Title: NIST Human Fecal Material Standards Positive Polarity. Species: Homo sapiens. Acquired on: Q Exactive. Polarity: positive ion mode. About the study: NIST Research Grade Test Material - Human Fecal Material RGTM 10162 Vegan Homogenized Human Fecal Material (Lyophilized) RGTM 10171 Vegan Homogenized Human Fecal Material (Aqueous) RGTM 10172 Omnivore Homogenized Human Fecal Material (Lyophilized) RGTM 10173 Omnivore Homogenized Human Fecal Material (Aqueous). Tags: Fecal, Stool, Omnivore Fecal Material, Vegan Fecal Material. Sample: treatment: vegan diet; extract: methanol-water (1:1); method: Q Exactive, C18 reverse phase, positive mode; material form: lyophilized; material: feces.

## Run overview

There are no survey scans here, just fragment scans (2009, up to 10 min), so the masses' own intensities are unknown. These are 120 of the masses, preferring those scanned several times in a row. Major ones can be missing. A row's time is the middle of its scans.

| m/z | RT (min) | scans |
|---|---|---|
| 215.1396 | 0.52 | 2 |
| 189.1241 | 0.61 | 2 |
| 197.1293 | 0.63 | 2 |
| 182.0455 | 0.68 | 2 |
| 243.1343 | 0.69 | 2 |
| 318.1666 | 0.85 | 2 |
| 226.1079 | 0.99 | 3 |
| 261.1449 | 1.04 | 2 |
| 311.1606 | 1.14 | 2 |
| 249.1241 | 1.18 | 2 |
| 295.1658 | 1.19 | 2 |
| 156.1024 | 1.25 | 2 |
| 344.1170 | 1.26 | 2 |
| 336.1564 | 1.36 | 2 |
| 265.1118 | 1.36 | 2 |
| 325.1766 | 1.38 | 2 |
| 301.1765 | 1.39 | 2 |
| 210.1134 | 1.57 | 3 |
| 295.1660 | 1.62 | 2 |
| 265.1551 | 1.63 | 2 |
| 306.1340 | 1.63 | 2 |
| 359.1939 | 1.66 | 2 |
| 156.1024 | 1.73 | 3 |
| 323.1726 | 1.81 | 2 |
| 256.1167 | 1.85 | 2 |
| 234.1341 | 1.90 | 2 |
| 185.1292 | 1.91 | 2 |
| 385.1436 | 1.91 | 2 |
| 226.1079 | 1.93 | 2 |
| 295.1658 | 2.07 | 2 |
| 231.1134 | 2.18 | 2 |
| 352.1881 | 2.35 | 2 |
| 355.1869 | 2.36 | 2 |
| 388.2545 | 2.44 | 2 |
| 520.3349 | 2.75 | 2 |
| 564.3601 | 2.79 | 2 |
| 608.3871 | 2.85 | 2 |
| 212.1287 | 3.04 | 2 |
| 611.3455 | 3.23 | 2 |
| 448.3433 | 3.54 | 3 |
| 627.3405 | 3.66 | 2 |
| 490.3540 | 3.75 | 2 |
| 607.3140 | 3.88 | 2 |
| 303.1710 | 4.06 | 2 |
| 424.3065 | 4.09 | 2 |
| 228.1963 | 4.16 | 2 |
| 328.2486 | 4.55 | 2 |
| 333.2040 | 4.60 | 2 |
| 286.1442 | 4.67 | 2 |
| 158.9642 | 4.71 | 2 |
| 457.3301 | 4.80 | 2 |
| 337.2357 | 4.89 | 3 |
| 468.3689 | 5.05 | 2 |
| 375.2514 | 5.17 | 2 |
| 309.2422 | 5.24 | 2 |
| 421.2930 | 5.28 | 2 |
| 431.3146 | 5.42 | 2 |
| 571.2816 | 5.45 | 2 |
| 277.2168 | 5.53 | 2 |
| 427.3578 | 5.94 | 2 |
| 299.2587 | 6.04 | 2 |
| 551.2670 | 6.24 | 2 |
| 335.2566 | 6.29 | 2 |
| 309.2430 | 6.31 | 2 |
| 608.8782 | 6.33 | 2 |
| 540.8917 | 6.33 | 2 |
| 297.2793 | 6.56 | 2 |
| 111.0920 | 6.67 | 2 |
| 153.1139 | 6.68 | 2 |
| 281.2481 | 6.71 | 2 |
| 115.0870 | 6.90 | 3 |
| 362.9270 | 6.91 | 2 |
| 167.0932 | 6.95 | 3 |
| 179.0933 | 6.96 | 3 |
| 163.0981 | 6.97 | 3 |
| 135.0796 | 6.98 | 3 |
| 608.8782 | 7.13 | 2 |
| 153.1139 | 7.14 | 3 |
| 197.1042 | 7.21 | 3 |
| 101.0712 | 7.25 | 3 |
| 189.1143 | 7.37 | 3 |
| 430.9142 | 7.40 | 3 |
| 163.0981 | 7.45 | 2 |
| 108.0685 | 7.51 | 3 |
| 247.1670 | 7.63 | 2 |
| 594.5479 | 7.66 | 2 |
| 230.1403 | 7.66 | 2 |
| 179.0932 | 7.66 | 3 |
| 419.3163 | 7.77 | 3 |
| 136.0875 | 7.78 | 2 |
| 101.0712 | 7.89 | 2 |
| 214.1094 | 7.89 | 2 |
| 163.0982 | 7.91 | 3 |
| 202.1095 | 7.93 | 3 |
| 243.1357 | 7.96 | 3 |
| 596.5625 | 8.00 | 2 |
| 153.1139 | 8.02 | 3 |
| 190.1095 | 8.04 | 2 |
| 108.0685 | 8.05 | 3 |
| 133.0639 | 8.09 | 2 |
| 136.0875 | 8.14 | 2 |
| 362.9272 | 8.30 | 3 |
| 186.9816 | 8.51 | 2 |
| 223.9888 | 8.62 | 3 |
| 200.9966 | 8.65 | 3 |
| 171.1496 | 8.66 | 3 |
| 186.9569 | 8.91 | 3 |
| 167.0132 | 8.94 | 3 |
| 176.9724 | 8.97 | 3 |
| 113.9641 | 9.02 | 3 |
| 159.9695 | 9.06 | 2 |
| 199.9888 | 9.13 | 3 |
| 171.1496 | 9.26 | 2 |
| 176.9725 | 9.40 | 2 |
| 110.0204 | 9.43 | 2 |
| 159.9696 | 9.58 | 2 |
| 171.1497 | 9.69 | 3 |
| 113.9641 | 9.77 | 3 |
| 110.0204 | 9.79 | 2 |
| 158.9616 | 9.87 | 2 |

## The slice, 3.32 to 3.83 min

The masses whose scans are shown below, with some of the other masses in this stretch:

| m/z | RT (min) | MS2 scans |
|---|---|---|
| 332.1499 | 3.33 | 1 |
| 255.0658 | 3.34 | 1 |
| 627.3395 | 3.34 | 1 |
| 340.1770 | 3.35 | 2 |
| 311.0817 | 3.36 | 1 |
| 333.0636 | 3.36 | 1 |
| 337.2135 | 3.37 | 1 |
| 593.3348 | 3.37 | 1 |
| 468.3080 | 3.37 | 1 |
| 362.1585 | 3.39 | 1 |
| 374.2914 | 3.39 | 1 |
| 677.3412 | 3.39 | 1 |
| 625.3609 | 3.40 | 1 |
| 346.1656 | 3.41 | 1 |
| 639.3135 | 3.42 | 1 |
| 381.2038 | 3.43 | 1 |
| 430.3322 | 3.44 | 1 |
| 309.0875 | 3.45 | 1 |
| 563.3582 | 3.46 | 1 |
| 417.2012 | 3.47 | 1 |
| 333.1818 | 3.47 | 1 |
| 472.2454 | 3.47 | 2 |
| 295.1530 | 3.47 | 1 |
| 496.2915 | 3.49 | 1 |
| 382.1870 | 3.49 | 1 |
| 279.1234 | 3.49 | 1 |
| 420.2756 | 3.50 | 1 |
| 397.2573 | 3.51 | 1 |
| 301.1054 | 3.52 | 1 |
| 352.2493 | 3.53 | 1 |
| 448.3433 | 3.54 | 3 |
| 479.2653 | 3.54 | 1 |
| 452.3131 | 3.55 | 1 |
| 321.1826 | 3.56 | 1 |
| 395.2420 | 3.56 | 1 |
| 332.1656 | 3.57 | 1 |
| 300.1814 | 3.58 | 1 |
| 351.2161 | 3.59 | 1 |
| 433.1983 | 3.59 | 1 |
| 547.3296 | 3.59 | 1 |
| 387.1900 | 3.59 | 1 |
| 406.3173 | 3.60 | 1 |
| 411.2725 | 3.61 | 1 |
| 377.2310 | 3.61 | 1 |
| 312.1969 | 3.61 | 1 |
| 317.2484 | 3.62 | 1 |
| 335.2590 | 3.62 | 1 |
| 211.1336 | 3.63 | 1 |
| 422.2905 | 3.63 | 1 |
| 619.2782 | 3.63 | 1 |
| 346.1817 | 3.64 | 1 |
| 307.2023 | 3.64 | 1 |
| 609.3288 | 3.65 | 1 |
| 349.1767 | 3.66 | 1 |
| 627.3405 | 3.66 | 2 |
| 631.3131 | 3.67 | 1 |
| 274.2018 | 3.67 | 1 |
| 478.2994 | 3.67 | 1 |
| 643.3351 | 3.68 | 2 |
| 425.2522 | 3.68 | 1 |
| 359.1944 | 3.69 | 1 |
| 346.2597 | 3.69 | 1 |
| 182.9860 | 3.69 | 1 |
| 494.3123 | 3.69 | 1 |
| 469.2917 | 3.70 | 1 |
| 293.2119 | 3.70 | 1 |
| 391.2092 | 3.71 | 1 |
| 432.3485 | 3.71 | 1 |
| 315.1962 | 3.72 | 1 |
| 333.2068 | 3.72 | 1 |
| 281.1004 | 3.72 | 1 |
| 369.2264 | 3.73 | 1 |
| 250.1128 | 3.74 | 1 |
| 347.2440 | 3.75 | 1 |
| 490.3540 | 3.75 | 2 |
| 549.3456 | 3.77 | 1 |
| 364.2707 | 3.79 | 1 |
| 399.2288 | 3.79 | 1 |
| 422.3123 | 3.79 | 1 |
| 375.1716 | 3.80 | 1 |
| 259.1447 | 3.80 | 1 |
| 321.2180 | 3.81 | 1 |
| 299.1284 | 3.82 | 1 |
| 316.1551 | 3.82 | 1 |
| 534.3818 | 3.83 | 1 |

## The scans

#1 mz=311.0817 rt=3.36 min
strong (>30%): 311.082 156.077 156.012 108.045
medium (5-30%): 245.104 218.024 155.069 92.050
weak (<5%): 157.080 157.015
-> Putatively Sulfadimethoxine (C12H14N4O4S, [M+H]+): COc1cc(NS(=O)(=O)c2ccc(N)cc2)nc(OC)n1 Could also be Sulfadoxine (COc1ncnc(NS(=O)(=O)c2ccc(N)cc2)c1OC). Class: Benzene and substituted derivatives.
Peak assignments: 92.050 C6H6N+ | 108.045 C6H6NO+ | 156.012 C6H6NO2S+ (loss of C6H9N3O2) | 156.077 C6H10N3O2+ (loss of C6H5NO2S) | 218.024 C6H8N3O4S+ (loss of C6H7N) | 245.104 C12H13N4O2+ (loss of H2O2S) | 311.082 C12H15N4O4S+ precursor

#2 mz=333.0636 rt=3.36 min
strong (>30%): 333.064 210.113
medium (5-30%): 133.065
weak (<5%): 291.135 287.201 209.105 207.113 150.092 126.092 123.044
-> Comes out with scan 1, and the two masses fit one molecule, C12H14N4O4S, as [M+H]+ there and [M+Na]+ here. The ion is then C12H14N4NaO4S+.

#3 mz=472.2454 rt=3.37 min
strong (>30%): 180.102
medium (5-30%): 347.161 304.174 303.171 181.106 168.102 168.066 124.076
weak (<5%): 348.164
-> Candidate ion formulas, none certain: C25H34N3O6+ 0.51. Top candidate: [M+H]+ of C25H33N3O6. Assuming C25H34N3O6+: assigned ions: 347.161 C18H23N2O5+, 303.171 C17H23N2O3+, 180.102 C10H14NO2+, 168.102 C9H14NO2+, 168.066 C8H10NO3+, 124.076 C7H10NO+. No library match.

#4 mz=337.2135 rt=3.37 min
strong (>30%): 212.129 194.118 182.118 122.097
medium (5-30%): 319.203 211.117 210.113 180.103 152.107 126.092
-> Best ion formula, uncertain: C18H29N2O4+. A better scan would help confirm this. (p = 0.71).
Peak assignments: 122.097 C8H12N+ | 126.092 C7H12NO+ | 152.107 C9H14NO+ (loss of C9H15NO3) | 180.103 C10H14NO2+ (loss of C8H15NO2) | 182.118 C10H16NO2+ (loss of C8H13NO2) | 194.118 C11H16NO2+ (loss of C7H13NO2) | 210.113 C11H16NO3+ (loss of C7H13NO) | 212.129 C11H18NO3+ (loss of C7H11NO) | 319.203 C18H27N2O3+ (loss of H2O)

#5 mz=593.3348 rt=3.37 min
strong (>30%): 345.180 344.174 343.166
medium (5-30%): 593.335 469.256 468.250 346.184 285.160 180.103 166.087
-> Likely formula C33H44N4O6 ([M+H]+, ion C33H45N4O6+). (p = 0.72).
Possible structures for C33H44N4O6 [M+H]+ (probability): CCC1=C(C)C(Cc2[nH]c(C=C3N=C(CC4NC(=O)C(C)C4CC)C(C)=C3CCC(=O)O)c(CCC(=O)O)c2C)NC1=O (in silico), p=16% | none of these, p=84%
Peak assignments: 166.087 C9H12NO2+ | 180.103 C10H14NO2+ | 285.160 C17H21N2O2+ | 343.166 C19H23N2O4+ | 344.174 C19H24N2O4+• | 468.250 C26H34N3O5+ (loss of C7H11NO) | 593.335 C33H45N4O6+ precursor

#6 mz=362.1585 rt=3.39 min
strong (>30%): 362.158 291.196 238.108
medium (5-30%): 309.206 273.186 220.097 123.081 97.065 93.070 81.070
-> Best ion formula, uncertain: C17H25NNaO6+. This ion alone may not settle the call. (p = 0.78).
Peak assignments: 81.070 C6H9+ | 93.070 C7H9+ | 97.065 C6H9O+ | 123.081 C8H11O+ | 220.097 C12H14NO3+ (loss of C5H11NaO3) | 238.108 C12H16NO4+ (loss of C5H9NaO2) | 362.158 C17H25NNaO6+ precursor

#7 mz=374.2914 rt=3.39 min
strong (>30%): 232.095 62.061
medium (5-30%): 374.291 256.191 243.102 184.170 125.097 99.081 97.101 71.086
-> Best ion formula, uncertain: C20H40NO5+. (p = 0.65).
Peak assignments: 62.061 C2H8NO+ | 71.086 C5H11+ | 97.101 C7H13+ | 99.081 C6H11O+ | 125.097 C8H13O+ | 184.170 C11H22NO+ (loss of C9H18O4) | 256.191 C14H26NO3+ (loss of C6H14O2) | 374.291 C20H40NO5+ precursor

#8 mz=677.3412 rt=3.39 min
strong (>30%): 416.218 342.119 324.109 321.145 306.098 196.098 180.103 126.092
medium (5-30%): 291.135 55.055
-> Low-mass fragments fit 126.092 C7H12NO+, 55.055 C4H7+. Candidate ion formulas, none certain: C33H49N4O11+ 0.09. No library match.

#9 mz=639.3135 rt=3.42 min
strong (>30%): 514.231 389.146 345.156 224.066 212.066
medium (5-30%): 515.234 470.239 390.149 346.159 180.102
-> No confident formula. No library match.

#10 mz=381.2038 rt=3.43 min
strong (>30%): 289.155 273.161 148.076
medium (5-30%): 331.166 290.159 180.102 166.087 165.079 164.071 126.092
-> Likely metal adduct ion. (p = 0.58)

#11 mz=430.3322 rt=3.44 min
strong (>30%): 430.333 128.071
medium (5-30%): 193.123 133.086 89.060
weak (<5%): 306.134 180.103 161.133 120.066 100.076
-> Likely formula C27H43NO3 ([M+H]+, ion C27H44NO3+). (p = 0.79).
Peak assignments: 100.076 C5H10NO+ | 120.066 C4H10NO3+ | 128.071 C6H10NO2+ | 161.133 C12H17+ | 180.103 C10H14NO2+ | 193.123 C12H17O2+ | 430.333 C27H44NO3+ precursor

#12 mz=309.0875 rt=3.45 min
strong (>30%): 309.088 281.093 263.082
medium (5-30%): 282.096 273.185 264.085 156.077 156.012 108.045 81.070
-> [M+H]+ of C17H12N2O4, probably Flazin, O=C(O)c1cc2c([nH]c3ccccc32)c(-c2ccc(CO)o2)n1. (p = 0.77). Likely class: Harmala alkaloids.
Possible structures for C17H12N2O4 [M+H]+ (probability): Flazin, O=C(O)c1cc2c([nH]c3ccccc32)c(-c2ccc(CO)o2)n1, p=77% | none of these, p=23%
Peak assignments: 108.045 C6H6NO+ | 263.082 C16H11N2O2+ (loss of CH2O2) | 281.093 C16H13N2O3+ (loss of CO) | 309.088 C17H13N2O4+ precursor

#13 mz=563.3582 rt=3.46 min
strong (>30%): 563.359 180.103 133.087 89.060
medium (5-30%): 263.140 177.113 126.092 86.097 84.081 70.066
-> Low-mass fragments fit 133.087 C6H13O3+, 126.092 C7H12NO+, 89.060 C4H9O2+, 86.097 C5H12N+, 84.081 C5H10N+, 70.066 C4H8N+. Commonly read as 133.087 (polyethylene glycol unit), 89.060 (polyethylene glycol unit), 86.097 (leucine or isoleucine immonium), though other structures fit. No confident formula. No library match.

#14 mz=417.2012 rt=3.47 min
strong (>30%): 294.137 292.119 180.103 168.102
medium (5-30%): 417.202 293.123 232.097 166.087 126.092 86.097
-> Low-mass fragments fit 126.092 C7H12NO+, 86.097 C5H12N+. Commonly read as 86.097 (leucine or isoleucine immonium), though other structures fit. No confident formula. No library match.

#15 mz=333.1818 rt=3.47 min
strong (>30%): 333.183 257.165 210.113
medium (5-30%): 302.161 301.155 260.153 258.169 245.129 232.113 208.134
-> Likely formula C18H24N2O4 ([M+H]+, ion C18H25N2O4+). A better scan would help confirm this. (p = 0.88).
Peak assignments: 208.134 C12H18NO2+ (loss of C6H7NO2) | 210.113 C11H16NO3+ (loss of C7H9NO) | 232.113 C17H14N+ | 245.129 C14H17N2O2+ (loss of C4H8O2) | 257.165 C16H21N2O+ (loss of C2H4O3) | 301.155 C17H21N2O3+ (loss of CH4O) | 333.183 C18H25N2O4+ precursor

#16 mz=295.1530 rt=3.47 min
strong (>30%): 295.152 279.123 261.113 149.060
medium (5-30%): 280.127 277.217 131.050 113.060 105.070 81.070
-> Low-mass fragments fit 113.060 C6H9O2+, 105.070 C8H9+, 81.070 C6H9+. No confident formula. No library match.

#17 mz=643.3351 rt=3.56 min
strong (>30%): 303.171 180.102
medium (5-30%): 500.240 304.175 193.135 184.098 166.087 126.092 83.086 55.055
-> Low-mass fragments fit 126.092 C7H12NO+, 83.086 C6H11+, 55.055 C4H7+. Candidate ion formulas, none certain: C33H47N4O9+ 0.09. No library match.

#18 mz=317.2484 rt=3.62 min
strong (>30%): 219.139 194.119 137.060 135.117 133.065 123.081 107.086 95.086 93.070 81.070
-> Likely formula C21H32O2 ([M+H]+, ion C21H33O2+). (p = 0.73).
Peak assignments: 81.070 C6H9+ | 93.070 C7H9+ | 95.086 C7H11+ | 107.086 C8H11+ | 123.081 C8H11O+ (loss of C13H22O) | 133.065 C9H9O+ (loss of C12H24O) | 135.117 C10H15+ (loss of C11H18O2) | 137.060 C8H9O2+ (loss of C13H24) | 219.139 C14H19O2+ (loss of C7H14)

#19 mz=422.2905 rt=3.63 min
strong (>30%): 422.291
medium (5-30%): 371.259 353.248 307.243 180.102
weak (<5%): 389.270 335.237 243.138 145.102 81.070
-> Best ion formula, uncertain: C24H40NO5+. A better scan would help confirm this. (p = 0.77).
Peak assignments: 81.070 C6H9+ | 145.102 C11H13+ | 180.102 C10H14NO2+ | 307.243 C23H31+ | 422.291 C24H40NO5+ precursor

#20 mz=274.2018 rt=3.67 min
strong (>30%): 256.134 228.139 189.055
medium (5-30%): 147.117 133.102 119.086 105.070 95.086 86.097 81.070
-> Best ion formula, uncertain: C14H28NO4+. The call may need more than this one scan. (p = 0.54).
Peak assignments: 81.070 C6H9+ (loss of C8H19NO4) | 95.086 C7H11+ (loss of C7H17NO4) | 105.070 C8H9+ | 119.086 C9H11+ | 133.102 C10H13+ | 147.117 C11H15+

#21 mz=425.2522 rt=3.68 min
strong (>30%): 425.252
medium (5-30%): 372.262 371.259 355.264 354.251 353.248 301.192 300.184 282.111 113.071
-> Low-mass fragments fit 113.071 C5H9N2O+. No confident formula. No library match.

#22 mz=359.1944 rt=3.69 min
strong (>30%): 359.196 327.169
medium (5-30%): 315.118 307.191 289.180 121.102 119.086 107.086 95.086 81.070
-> Neutral losses: CH4O to 327.169. Low-mass fragments fit 121.102 C9H13+, 119.086 C9H11+, 107.086 C8H11+, 95.086 C7H11+, 81.070 C6H9+. No confident formula. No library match.

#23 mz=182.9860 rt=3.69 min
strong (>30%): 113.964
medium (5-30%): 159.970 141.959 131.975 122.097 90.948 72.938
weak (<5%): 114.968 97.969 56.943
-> Likely inorganic or metal-containing ion. (p = 0.80)

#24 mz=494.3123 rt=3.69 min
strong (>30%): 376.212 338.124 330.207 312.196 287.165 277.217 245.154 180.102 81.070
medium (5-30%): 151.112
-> Best ion formula, uncertain: C27H44NO7+. The call may need more than this one scan. (p = 0.70).
Peak assignments: 81.070 C6H9+ | 151.112 C10H15O+ | 180.102 C10H14NO2+ | 245.154 C16H21O2+ | 277.217 C18H29O2+ | 287.165 C18H23O3+ | 330.207 C20H28NO3+ (loss of C7H16O4) | 338.124 C16H20NO7+ (loss of C11H24) | 376.212 C21H30NO5+ (loss of C6H14O2)

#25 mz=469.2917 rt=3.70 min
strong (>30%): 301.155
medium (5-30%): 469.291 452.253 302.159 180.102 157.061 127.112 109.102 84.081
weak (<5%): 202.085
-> Low-mass fragments fit 157.061 C6H9N2O3+, 127.112 C8H15O+, 109.102 C8H13+, 84.081 C5H10N+. No confident formula. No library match.

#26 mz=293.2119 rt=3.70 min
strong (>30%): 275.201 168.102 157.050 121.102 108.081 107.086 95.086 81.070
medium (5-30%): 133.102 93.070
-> Ion formula C18H29O3+; adduct and structure open. (p = 1.00). Likely class: Fatty Acyls.
Peak assignments: 81.070 C6H9+ | 93.070 C7H9+ | 95.086 C7H11+ (loss of C11H18O3) | 107.086 C8H11+ (loss of C10H18O3) | 121.102 C9H13+ (loss of C9H16O3) | 133.102 C10H13+ (loss of C8H16O3) | 275.201 C18H27O2+ (loss of H2O)

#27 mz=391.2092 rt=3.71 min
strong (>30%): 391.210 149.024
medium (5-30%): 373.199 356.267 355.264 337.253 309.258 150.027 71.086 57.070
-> Best ion formula, uncertain: C20H32NaO6+. (p = 0.55).
Peak assignments: 57.070 C4H9+ | 71.086 C5H11+ | 149.024 C8H5O3+ | 373.199 C20H30NaO5+ (loss of H2O) | 391.210 C20H32NaO6+ precursor

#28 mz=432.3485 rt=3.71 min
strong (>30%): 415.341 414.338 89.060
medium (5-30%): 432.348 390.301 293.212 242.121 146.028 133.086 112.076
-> Best ion formula, uncertain: C27H46NO3+. (p = 0.70). Likely class: Steroids and steroid derivatives.
Peak assignments: 112.076 C6H10NO+ | 293.212 C18H29O3+ (loss of C9H17N) | 390.301 C24H40NO3+ (loss of C3H6) | 414.338 C27H44NO2+ (loss of H2O) | 432.348 C27H46NO3+ precursor

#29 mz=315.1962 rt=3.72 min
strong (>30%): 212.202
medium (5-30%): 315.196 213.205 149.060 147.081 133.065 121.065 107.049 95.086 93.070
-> Ion formula C20H27O3+; adduct and structure open. This ion alone may not settle the call. Much of the strong signal is not assigned to this ion.

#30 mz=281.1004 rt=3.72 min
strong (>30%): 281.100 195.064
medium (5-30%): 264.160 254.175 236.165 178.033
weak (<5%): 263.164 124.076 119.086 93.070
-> Best ion formula, uncertain: C12H18NaO6+.

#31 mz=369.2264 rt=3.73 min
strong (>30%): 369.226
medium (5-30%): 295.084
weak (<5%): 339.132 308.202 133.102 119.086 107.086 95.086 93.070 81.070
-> Ion formula C18H34NaO6+; adduct and structure open. This ion alone may not settle the call. (p = 0.96).
Peak assignments: 81.070 C6H9+ | 93.070 C7H9+ | 95.086 C7H11+ | 107.086 C8H11+ | 119.086 C9H11+ | 133.102 C10H13+ | 369.226 C18H34NaO6+ precursor

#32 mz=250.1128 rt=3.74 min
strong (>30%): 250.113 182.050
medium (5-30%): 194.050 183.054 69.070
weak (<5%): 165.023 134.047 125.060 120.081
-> Tentatively N-(3-methylbut-2-enyl)-2-methylsulfanyl-7H-purin-6-amine, CSc1nc(NCC=C(C)C)c2[nH]cnc2n1 (C11H15N5S, [M+H]+). (p = 0.62).
Possible structures for C11H15N5S [M+H]+ (probability): N-(3-methylbut-2-enyl)-2-methylsulfanyl-7H-purin-6-amine, CSc1nc(NCC=C(C)C)c2[nH]cnc2n1, p=62% | none of these, p=38%
Peak assignments: 69.070 C5H9+ (loss of C6H7N5S) | 182.050 C6H8N5S+ (loss of C5H8) | 194.050 C7H8N5S+ (loss of C4H8) | 250.113 C11H16N5S+ precursor

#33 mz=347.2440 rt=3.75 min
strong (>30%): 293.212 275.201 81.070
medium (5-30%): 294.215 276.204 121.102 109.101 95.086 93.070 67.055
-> Likely formula C18H34O6 ([M+H]+, ion C18H35O6+). (p = 1.00).
Peak assignments: 67.055 C5H7+ | 81.070 C6H9+ | 93.070 C7H9+ | 95.086 C7H11+ | 109.101 C8H13+ | 121.102 C9H13+ | 275.201 C18H27O2+ | 293.212 C18H29O3+ (loss of 3 H2O)

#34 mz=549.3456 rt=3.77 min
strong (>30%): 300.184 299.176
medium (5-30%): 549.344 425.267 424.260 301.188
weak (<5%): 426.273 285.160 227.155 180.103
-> Best ion formula, uncertain: C32H45N4O4+. (p = 0.88). Likely class: Tetrapyrroles and derivatives. A better scan would help confirm this.
Peak assignments: 299.176 C18H23N2O2+ | 300.184 C18H24N2O2+• | 424.260 C25H34N3O3+ (loss of C7H11NO) | 549.344 C32H45N4O4+ precursor

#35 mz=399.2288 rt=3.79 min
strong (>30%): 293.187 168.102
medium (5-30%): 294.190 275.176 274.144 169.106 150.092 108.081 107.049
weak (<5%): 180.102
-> Likely formula C23H30N2O4 ([M+H]+, ion C23H31N2O4+). (p = 0.85).
Peak assignments: 107.049 C7H7O+ | 108.081 C7H10N+ | 150.092 C9H12NO+ | 168.102 C9H14NO2+ | 274.144 C16H20NO3+ (loss of C7H11NO) | 275.176 C16H23N2O2+ (loss of C7H8O2) | 293.187 C16H25N2O3+ (loss of C7H6O)

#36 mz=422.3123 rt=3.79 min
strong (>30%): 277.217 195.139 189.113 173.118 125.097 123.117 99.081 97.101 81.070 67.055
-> Probably MG 18:1;O3, C21H40O7, as [M+NH4]+. (p = 0.84).
Peak assignments: 67.055 C5H7+ | 81.070 C6H9+ | 97.101 C7H13+ | 99.081 C6H11O+ | 123.117 C9H15+ | 125.097 C8H13O+ | 173.118 C9H17O3+ | 189.113 C9H17O4+ | 195.139 C12H19O2+ | 277.217 C18H29O2+

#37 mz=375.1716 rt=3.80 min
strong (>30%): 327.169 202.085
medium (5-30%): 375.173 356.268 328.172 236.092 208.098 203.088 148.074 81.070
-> Neutral losses: CH4S to 327.169. Low-mass fragments fit 81.070 C6H9+. No confident formula. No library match.

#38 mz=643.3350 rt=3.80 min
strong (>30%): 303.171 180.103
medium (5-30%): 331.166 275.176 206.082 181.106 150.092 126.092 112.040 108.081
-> Low-mass fragments fit 150.092 C9H12NO+, 126.092 C7H12NO+, 112.040 C5H6NO2+, 108.081 C7H10N+. Candidate ion formulas, none certain: C33H47N4O9+ 0.11. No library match.

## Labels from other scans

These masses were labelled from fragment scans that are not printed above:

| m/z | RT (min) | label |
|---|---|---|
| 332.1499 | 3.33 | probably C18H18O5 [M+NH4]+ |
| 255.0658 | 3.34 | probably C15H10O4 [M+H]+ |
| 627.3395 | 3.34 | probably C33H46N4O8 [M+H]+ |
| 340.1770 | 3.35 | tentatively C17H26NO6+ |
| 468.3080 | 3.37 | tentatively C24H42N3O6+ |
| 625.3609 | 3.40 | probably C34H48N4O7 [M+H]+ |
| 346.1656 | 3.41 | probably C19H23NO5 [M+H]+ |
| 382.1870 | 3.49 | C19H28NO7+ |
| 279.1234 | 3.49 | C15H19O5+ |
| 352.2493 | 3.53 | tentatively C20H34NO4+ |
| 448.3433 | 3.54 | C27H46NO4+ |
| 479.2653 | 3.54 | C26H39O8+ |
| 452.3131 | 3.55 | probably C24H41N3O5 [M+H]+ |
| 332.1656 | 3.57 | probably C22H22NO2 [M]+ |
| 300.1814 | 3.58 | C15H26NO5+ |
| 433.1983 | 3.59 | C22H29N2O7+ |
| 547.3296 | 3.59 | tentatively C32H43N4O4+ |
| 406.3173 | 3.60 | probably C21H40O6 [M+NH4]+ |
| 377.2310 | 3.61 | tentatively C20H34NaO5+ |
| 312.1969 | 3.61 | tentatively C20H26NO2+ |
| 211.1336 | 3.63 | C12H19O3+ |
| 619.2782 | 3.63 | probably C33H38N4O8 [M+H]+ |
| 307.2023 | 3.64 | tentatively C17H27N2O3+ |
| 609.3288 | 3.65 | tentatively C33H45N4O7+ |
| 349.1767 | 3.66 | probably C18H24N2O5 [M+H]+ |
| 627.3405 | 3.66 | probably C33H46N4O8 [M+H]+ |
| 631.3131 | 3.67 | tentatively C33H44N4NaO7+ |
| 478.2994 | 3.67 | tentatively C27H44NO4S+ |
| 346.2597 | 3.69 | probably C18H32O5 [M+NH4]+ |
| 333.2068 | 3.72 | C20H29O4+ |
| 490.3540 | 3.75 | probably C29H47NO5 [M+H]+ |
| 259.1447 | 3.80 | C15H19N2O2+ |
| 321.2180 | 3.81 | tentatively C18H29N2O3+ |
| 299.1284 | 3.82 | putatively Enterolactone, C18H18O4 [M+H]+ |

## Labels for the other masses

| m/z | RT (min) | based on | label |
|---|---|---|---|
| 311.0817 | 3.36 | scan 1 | putatively Sulfadimethoxine or an isomer, C12H14N4O4S [M+H]+, often an added standard |
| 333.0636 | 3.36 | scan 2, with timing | probably [M+Na]+ of the molecule that gives 311.0817 (putatively Sulfadimethoxine or an isomer), often an added standard |
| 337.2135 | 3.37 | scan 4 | tentatively C18H29N2O4+ |
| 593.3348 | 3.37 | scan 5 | probably C33H44N4O6 [M+H]+ |
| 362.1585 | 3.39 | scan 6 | tentatively C17H25NNaO6+ |
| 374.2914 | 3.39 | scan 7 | tentatively C20H40NO5+ |
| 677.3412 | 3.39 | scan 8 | unknown |
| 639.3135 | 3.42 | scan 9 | unknown |
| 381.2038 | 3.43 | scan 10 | probably a metal adduct ion |
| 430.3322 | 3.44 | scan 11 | probably C27H43NO3 [M+H]+ |
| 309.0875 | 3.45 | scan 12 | likely Flazin, C17H12N2O4 [M+H]+ |
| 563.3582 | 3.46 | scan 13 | unknown |
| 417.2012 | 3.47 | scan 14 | unknown |
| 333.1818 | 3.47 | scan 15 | probably C18H24N2O4 [M+H]+ |
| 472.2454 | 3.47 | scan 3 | unknown |
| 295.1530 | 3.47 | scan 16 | unknown |
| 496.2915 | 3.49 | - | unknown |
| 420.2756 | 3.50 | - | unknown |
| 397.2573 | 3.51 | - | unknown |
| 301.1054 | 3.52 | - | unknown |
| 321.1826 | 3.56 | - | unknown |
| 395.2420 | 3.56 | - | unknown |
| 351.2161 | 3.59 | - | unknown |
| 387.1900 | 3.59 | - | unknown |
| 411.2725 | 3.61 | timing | probably [M+Na]+ of the molecule that gives 406.3173 (C21H40O6) |
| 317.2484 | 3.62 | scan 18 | probably C21H32O2 [M+H]+ |
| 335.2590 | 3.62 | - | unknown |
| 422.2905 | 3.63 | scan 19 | tentatively C24H40NO5+ |
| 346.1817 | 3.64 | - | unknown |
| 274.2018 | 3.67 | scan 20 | tentatively C14H28NO4+ |
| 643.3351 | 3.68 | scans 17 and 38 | unknown |
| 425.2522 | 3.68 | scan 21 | unknown |
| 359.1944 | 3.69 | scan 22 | unknown |
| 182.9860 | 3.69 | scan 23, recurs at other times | probably an inorganic or metal-containing ion (perhaps background, or a peak's tail) |
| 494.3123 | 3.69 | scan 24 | tentatively C27H44NO7+ |
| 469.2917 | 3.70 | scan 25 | unknown |
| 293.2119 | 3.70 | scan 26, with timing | probably [M+H-2H2O]+ of the molecule that gives 346.2597 (C18H32O5) |
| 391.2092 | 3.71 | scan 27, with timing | tentatively C20H32NaO6+, though it may just be [M+2Na-H]+ of the molecule that gives 347.2440 (C18H34O6) |
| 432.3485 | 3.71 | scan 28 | tentatively C27H46NO3+ |
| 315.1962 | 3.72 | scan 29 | probably C20H27O3+ (the spectrum may be mixed) |
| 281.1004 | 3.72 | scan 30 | tentatively C12H18NaO6+ |
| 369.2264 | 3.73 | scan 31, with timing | probably [M+Na]+ of the molecule that gives 347.2440 (C18H34O6) |
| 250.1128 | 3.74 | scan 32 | tentatively N-(3-methylbut-2-enyl)-2-methylsulfanyl-7H-purin-6-amine, C11H15N5S [M+H]+ |
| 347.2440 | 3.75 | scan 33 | probably C18H34O6 [M+H]+ |
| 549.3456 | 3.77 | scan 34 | tentatively C32H45N4O4+ |
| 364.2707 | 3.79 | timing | probably [M+NH4]+ of the molecule that gives 347.2440 (C18H34O6) |
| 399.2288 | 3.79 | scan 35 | probably C23H30N2O4 [M+H]+ |
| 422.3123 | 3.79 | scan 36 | likely MG 18:1;O3, C21H40O7 [M+NH4]+ |
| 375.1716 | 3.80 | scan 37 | unknown |
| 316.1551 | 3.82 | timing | probably [M+NH4]+ of the molecule that gives 299.1284 (putatively Enterolactone) |
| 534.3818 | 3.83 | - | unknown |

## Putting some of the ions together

- At 3.36 min, 2 masses probably come from one molecule, putatively Sulfadimethoxine or an isomer (C12H14N4O4S), often an added standard: 311.0817 [M+H]+ and 333.0636 [M+Na]+.
- At 3.60 min, 2 masses probably come from one molecule, C21H40O6: 406.3173 [M+NH4]+ and 411.2725 [M+Na]+.
- At 3.69 min, 2 masses probably come from one molecule, C18H32O5: 346.2597 [M+NH4]+ and 293.2119 [M+H-2H2O]+.
- At 3.75 min, 3 masses probably come from one molecule, C18H34O6: 347.2440 [M+H]+, 369.2264 [M+Na]+ and 364.2707 [M+NH4]+.
- At 3.82 min, 2 masses probably come from one molecule, putatively Enterolactone (C18H18O4): 299.1284 [M+H]+ and 316.1551 [M+NH4]+.